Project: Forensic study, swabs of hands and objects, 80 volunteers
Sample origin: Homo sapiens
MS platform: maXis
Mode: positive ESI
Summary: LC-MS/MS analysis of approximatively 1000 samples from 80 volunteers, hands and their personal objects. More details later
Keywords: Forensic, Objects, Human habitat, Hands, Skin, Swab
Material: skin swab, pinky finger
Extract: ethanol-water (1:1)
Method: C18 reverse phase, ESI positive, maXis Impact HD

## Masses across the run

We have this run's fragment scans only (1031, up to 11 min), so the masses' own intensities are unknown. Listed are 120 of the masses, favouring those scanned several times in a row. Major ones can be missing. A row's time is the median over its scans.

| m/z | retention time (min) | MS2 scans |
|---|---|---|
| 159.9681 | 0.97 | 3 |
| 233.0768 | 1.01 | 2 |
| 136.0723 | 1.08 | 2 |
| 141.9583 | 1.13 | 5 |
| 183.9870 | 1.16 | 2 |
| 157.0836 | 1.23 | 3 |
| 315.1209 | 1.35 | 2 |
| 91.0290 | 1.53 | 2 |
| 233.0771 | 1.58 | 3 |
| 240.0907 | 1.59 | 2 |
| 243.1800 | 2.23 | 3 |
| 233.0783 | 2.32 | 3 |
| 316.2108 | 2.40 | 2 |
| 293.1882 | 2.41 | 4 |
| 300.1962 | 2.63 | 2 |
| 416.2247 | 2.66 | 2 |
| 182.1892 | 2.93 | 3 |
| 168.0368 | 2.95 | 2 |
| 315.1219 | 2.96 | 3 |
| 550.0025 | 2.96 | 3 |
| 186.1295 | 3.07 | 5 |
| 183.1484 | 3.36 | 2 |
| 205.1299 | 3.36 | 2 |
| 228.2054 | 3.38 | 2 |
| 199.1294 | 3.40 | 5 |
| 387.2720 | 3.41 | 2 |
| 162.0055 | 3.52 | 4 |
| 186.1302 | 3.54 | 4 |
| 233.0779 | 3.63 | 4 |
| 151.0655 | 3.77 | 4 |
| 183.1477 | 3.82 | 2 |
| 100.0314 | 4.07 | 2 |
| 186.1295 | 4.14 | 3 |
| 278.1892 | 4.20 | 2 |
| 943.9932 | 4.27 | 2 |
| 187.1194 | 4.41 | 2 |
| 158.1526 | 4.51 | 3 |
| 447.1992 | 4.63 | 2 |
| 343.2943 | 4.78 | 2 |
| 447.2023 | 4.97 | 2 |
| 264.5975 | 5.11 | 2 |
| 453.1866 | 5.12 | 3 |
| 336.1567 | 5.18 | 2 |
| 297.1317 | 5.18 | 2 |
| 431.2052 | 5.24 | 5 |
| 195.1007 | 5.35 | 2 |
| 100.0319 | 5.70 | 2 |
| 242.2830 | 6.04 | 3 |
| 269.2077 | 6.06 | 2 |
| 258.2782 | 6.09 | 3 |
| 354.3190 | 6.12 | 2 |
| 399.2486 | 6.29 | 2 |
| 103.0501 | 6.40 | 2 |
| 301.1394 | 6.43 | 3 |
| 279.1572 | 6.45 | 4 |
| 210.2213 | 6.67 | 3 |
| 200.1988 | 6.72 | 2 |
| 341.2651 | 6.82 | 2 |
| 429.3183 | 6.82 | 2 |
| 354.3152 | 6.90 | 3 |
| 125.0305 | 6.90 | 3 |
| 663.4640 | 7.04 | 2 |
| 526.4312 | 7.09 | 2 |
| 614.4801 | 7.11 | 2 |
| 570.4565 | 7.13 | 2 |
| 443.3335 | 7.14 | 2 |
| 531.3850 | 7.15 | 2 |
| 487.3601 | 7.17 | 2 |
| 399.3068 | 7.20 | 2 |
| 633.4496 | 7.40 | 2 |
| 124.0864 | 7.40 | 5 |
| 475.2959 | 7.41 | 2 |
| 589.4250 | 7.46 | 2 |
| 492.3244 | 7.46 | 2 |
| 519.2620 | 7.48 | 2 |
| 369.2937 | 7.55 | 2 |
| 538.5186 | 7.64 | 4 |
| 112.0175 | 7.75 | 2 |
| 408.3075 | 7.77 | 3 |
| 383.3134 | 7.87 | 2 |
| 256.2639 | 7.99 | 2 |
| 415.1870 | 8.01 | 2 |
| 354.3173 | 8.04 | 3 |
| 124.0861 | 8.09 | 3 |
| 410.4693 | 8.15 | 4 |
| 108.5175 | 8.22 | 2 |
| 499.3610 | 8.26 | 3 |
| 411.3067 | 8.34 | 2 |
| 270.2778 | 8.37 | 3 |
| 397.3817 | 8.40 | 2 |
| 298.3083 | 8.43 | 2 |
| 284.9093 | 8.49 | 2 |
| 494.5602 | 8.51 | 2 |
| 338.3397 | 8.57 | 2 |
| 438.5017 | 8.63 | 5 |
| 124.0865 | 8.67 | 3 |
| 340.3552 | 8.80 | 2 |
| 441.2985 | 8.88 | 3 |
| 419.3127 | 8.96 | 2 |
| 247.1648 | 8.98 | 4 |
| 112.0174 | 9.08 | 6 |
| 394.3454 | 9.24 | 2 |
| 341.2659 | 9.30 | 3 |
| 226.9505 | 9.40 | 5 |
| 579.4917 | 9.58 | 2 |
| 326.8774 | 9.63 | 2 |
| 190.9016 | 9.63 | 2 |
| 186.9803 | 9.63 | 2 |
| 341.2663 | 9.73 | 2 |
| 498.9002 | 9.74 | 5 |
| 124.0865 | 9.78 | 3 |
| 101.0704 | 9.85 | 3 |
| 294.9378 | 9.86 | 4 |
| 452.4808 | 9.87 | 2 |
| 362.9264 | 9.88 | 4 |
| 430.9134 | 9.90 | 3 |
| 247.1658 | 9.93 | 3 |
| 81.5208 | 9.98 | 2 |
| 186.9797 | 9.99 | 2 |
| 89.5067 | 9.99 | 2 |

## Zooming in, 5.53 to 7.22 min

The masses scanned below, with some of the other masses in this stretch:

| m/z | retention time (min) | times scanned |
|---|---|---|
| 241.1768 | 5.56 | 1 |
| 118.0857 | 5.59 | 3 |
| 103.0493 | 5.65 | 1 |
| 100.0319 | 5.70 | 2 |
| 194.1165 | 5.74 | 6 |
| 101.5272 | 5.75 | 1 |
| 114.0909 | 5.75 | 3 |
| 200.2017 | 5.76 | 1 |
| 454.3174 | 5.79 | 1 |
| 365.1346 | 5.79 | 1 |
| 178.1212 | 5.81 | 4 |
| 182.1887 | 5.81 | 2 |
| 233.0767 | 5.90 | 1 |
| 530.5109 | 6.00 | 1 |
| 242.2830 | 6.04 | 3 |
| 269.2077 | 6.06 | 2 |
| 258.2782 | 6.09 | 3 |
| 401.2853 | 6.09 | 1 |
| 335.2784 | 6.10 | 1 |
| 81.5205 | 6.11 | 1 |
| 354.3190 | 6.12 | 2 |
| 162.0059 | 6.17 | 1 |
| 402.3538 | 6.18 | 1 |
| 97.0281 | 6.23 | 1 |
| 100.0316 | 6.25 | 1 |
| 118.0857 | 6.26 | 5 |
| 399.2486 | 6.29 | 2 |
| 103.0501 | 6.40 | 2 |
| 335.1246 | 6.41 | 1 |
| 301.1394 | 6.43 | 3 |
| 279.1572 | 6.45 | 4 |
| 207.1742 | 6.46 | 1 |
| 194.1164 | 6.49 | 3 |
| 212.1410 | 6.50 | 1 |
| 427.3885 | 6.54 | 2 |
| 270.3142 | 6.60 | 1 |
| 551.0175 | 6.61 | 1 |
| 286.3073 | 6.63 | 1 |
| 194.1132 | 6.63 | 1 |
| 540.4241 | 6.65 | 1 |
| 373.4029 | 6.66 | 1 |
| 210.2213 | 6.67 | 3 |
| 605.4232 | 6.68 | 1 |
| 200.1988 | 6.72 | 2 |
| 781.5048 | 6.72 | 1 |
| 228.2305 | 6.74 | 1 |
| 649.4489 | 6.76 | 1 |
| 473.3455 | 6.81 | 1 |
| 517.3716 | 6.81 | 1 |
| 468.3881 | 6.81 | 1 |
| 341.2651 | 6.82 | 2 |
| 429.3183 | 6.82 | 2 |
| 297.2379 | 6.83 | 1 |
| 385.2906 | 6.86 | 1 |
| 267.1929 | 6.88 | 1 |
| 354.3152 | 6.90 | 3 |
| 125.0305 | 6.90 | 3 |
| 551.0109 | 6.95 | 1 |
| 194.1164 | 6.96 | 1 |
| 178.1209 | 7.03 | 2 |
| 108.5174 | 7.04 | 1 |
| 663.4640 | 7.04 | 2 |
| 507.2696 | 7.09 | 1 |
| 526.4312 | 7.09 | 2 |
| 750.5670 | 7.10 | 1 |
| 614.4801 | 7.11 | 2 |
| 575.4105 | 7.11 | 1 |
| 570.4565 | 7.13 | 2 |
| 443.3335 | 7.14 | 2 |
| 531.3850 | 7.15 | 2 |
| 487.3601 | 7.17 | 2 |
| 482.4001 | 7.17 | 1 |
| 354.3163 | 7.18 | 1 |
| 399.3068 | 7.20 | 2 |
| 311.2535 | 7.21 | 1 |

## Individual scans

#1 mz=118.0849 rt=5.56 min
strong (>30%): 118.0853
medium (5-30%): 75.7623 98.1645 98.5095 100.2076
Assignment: Ion formula probably C5H12NO2+. This scan alone may not settle the call.

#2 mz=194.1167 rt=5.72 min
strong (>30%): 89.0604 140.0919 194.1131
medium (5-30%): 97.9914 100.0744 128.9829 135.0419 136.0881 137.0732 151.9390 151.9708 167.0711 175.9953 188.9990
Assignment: Fragments with one fitting formula: 89.0604 C4H9O2+. Often a marker: 89.0604 (polyethylene glycol unit); isomers are possible.

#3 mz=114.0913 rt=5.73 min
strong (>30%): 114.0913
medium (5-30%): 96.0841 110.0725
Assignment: The ion is C6H12NO+. This scan alone may not settle the call.

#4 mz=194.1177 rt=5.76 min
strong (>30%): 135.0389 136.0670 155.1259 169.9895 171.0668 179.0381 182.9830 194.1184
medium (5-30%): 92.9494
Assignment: Ion formula probably C11H16NO2+. This scan alone may not settle the call. Some main peaks are unassigned, so the spectrum may be mixed.

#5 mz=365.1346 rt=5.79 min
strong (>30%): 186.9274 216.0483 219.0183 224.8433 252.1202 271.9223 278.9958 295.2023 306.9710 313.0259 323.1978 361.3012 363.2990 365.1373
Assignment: Ion formula probably C20H22NaO5+. This ion alone may not settle the call. Some main peaks are unassigned, so the spectrum may be mixed.

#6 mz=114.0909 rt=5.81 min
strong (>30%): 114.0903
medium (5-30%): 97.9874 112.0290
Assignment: Ion formula probably C6H12NO+. This scan alone may not settle the call.

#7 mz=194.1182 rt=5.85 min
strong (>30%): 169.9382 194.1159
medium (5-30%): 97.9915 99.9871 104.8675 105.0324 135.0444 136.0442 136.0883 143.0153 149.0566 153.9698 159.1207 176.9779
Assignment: The ion is C11H16NO2+. This scan alone may not settle the call.

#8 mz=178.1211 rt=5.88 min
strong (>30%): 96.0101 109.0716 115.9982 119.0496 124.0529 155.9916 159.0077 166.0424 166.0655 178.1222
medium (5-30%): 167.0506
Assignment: Ion formula probably C11H16NO+. This scan alone may not settle the call. Some main peaks are unassigned, so the spectrum may be mixed.

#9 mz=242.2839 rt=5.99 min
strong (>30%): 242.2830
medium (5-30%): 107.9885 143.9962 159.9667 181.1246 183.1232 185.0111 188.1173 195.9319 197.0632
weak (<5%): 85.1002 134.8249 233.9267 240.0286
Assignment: Ion formula probably C16H36N+.

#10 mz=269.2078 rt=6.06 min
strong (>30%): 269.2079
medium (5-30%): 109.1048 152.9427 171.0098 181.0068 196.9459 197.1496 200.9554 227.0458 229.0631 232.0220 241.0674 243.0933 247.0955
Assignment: The ion is C14H30NaO3+. This ion alone may not settle the call. Some main peaks are unassigned, so the spectrum may be mixed.

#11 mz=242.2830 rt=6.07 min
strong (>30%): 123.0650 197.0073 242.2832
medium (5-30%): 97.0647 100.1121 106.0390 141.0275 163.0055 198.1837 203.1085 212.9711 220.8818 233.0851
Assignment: Ion formula probably C16H36N+. Some main peaks are unassigned, so the spectrum may be mixed.

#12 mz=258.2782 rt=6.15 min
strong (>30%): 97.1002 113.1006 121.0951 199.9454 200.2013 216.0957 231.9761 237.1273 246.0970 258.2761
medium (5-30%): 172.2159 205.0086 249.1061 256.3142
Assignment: Unknown.

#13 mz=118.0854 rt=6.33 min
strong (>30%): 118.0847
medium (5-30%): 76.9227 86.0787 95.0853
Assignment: Ion formula probably C5H12NO2+. This scan alone may not settle the call.

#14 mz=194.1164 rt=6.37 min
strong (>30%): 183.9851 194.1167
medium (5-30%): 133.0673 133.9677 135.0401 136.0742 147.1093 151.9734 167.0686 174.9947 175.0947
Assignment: Ion C11H16NO2+, likely [M+H]+ of C11H15NO2; structure open. Some main peaks are unassigned, so the spectrum may be mixed.

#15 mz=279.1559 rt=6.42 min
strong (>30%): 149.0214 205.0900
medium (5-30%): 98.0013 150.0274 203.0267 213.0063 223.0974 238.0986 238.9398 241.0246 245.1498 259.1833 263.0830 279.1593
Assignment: Ion formula probably C14H24NaO4+. Some main peaks are unassigned, so the spectrum may be mixed.

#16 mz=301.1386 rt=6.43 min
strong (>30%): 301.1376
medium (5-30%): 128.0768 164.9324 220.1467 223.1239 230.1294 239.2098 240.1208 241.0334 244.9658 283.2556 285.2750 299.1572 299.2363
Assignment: The ion is C16H22NaO4+. This ion alone may not settle the call. Some main peaks are unassigned, so the spectrum may be mixed.

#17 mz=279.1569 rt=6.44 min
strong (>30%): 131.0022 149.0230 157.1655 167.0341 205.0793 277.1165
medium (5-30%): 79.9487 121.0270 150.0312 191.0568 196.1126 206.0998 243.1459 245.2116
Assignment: Ion formula probably C16H23O4+. Some main peaks are unassigned, so the spectrum may be mixed.

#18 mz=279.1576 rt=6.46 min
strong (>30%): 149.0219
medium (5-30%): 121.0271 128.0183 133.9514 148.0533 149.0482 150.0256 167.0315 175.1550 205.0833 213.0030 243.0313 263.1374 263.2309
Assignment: Ion C16H23O4+, likely [M+H]+ of C16H22O4; structure open. Class: Benzene and substituted derivatives.
Annotated peaks: 121.0271 C7H5O2+; 149.0219 C8H5O3+

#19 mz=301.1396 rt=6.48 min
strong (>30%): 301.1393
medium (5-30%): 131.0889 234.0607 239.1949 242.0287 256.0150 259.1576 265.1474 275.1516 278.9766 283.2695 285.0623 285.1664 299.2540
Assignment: Elutes with scan 18, and the two masses fit one molecule, C16H22O4, as [M+H]+ there and [M+Na]+ here. The ion is then C16H22NaO4+.

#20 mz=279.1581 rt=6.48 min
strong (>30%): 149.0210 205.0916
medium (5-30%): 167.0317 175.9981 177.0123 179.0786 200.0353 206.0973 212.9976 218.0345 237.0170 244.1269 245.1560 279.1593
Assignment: Ion C16H23O4+, likely [M+H]+ of C16H22O4; structure open. Some main peaks are unassigned, so the spectrum may be mixed.

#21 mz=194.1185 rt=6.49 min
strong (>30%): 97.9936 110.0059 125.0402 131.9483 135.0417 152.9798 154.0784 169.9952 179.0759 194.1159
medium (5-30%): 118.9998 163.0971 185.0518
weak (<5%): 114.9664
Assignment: Ion formula probably C11H16NO2+. This scan alone may not settle the call. Some main peaks are unassigned, so the spectrum may be mixed.

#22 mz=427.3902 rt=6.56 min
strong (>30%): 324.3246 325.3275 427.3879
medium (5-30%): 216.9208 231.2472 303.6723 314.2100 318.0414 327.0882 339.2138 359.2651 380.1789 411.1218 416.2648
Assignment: The ion is C25H51N2O3+. This scan alone may not settle the call. Some main peaks are unassigned, so the spectrum may be mixed.

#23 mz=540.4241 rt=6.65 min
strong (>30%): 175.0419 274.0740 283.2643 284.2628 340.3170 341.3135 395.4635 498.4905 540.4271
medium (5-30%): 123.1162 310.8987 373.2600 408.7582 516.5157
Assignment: Ion formula probably C31H58NO6+. Some main peaks are unassigned, so the spectrum may be mixed.

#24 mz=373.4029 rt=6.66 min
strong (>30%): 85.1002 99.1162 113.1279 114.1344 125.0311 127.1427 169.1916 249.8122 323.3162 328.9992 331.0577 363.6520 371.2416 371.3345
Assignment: Fragments with one fitting formula: 99.1162 C7H15+, 85.1002 C6H13+.

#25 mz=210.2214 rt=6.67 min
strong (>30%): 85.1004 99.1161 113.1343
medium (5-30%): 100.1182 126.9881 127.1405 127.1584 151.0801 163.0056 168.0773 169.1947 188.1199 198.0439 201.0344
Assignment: Ion formula probably C14H28N+. Some main peaks are unassigned, so the spectrum may be mixed.

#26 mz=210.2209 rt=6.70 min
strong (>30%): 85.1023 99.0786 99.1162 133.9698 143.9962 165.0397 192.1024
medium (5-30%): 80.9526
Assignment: Ion formula probably C14H28N+.

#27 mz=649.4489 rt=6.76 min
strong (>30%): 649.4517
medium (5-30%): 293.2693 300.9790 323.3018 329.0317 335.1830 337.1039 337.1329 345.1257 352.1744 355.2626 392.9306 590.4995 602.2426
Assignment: Ion formula probably C32H66NaO11+. This ion alone may not settle the call.

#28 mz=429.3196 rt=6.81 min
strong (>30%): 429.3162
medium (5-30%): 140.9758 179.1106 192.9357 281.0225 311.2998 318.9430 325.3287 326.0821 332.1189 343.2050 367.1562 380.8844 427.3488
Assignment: Ion formula probably C22H46NaO6+. This ion alone may not settle the call. Some main peaks are unassigned, so the spectrum may be mixed.

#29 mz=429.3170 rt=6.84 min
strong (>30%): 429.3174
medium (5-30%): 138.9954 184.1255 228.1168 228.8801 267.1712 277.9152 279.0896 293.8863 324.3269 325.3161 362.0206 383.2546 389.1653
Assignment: The ion is C22H46NaO6+. This ion alone may not settle the call. Some main peaks are unassigned, so the spectrum may be mixed.

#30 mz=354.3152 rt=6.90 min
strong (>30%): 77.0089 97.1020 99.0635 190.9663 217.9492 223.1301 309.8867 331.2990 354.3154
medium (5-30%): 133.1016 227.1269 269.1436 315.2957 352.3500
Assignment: Fragments with one fitting formula: 133.1016 C10H13+, 97.1020 C7H13+.

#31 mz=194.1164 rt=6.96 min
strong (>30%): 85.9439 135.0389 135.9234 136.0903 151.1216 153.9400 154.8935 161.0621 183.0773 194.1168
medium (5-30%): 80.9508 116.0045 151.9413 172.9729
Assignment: Ion formula probably C11H16NO2+. This spectrum alone may not be enough to confirm it. Some main peaks are unassigned, so the spectrum may be mixed.

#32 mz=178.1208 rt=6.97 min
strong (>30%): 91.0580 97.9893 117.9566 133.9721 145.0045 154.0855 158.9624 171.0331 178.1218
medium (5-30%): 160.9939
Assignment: Ion formula probably C11H16NO+. This scan alone may not settle the call. Some main peaks are unassigned, so the spectrum may be mixed.

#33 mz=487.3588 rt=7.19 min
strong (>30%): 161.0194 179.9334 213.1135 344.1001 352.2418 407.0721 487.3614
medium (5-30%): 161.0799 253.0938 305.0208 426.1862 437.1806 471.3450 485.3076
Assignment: Ion formula probably C25H52NaO7+. This ion alone may not settle the call. Some main peaks are unassigned, so the spectrum may be mixed.

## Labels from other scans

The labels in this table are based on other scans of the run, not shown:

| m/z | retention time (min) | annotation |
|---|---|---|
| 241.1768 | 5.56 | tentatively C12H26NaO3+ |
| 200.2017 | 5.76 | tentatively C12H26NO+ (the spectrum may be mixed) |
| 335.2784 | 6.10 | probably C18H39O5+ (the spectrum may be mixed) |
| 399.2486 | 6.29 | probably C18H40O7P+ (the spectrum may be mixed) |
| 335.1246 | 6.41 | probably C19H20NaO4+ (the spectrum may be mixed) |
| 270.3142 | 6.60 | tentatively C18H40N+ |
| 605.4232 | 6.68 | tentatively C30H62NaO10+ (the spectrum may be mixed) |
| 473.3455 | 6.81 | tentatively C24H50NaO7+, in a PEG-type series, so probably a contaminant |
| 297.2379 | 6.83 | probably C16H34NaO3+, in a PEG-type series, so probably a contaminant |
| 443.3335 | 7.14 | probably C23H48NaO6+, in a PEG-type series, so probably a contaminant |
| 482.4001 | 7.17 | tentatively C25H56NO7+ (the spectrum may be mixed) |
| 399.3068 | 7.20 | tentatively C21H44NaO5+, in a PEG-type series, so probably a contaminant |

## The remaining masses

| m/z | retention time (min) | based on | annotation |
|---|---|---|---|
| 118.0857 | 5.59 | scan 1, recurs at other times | tentatively C5H12NO2+ (perhaps background, or a peak's tail) |
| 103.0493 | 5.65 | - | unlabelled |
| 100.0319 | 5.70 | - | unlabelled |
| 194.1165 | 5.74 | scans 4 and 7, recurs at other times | tentatively C11H16NO2+ (the spectrum may be mixed) (perhaps background, or a peak's tail) |
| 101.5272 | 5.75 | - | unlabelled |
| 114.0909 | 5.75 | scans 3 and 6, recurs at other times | probably C6H12NO+ (perhaps background, or a peak's tail) |
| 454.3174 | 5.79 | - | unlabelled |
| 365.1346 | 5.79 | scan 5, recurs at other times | tentatively C20H22NaO5+ (the spectrum may be mixed) (perhaps background, or a peak's tail) |
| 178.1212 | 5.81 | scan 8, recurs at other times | tentatively C11H16NO+ (the spectrum may be mixed) (perhaps background, or a peak's tail) |
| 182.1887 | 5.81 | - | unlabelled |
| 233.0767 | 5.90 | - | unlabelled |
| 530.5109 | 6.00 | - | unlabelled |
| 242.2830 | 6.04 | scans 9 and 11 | tentatively C16H36N+ |
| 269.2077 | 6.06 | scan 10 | probably C14H30NaO3+ (the spectrum may be mixed) |
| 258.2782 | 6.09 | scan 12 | unlabelled |
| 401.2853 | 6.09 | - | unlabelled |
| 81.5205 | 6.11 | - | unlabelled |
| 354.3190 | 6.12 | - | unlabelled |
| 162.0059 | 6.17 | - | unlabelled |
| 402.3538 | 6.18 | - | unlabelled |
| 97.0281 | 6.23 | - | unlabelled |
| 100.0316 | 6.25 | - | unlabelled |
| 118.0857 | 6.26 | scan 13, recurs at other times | tentatively C5H12NO2+ (perhaps background, or a peak's tail) |
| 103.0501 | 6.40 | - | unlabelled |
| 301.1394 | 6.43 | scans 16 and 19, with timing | probably [M+Na]+ of the molecule that gives 279.1572 (C16H22O4) |
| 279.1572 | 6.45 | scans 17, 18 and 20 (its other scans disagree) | probably C16H22O4 [M+H]+ |
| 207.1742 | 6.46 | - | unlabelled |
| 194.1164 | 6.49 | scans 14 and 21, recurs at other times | probably C11H15NO2 [M+H]+ (the spectrum may be mixed) (perhaps background, or a peak's tail) |
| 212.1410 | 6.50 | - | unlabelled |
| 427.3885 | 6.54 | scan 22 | probably C25H51N2O3+ (the spectrum may be mixed) |
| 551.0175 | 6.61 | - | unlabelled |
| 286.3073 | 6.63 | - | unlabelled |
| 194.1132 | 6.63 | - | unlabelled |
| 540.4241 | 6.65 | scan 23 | tentatively C31H58NO6+ (the spectrum may be mixed) |
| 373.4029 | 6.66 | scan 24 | unlabelled |
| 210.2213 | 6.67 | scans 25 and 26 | tentatively C14H28N+ (the spectrum may be mixed) |
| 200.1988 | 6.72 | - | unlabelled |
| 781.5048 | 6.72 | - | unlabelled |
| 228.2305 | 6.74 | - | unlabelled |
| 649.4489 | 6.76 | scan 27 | tentatively C32H66NaO11+ |
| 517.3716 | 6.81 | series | likely an ethoxylated polymer, one of a series with steps of C2H4O |
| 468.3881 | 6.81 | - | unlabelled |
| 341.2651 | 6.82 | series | likely an ethoxylated polymer, one of a series with steps of C2H4O |
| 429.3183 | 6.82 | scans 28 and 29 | tentatively C22H46NaO6+ (the spectrum may be mixed), in a PEG-type series, so probably a contaminant |
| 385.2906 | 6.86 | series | likely an ethoxylated polymer, one of a series with steps of C2H4O |
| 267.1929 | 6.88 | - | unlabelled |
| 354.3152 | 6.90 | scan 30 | unlabelled |
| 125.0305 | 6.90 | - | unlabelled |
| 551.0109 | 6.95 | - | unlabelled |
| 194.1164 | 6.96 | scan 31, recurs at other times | tentatively C11H16NO2+ (the spectrum may be mixed) (perhaps background, or a peak's tail) |
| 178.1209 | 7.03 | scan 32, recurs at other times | tentatively C11H16NO+ (the spectrum may be mixed) (perhaps background, or a peak's tail) |
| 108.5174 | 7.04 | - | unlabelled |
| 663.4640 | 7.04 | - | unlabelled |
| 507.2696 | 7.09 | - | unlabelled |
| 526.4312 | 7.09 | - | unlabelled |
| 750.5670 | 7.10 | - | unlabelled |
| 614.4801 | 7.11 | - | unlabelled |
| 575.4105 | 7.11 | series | likely an ethoxylated polymer, one of a series with steps of C2H4O |
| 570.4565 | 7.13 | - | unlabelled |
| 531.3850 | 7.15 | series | likely an ethoxylated polymer, one of a series with steps of C2H4O |
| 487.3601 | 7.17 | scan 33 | tentatively C25H52NaO7+ (the spectrum may be mixed), in a PEG-type series, so probably a contaminant |
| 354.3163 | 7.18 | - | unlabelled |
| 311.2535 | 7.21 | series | likely an ethoxylated polymer, one of a series with steps of C2H4O |

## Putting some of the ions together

- At 6.45 min, 2 masses probably come from one molecule, C16H22O4: 279.1572 [M+H]+ and 301.1394 [M+Na]+.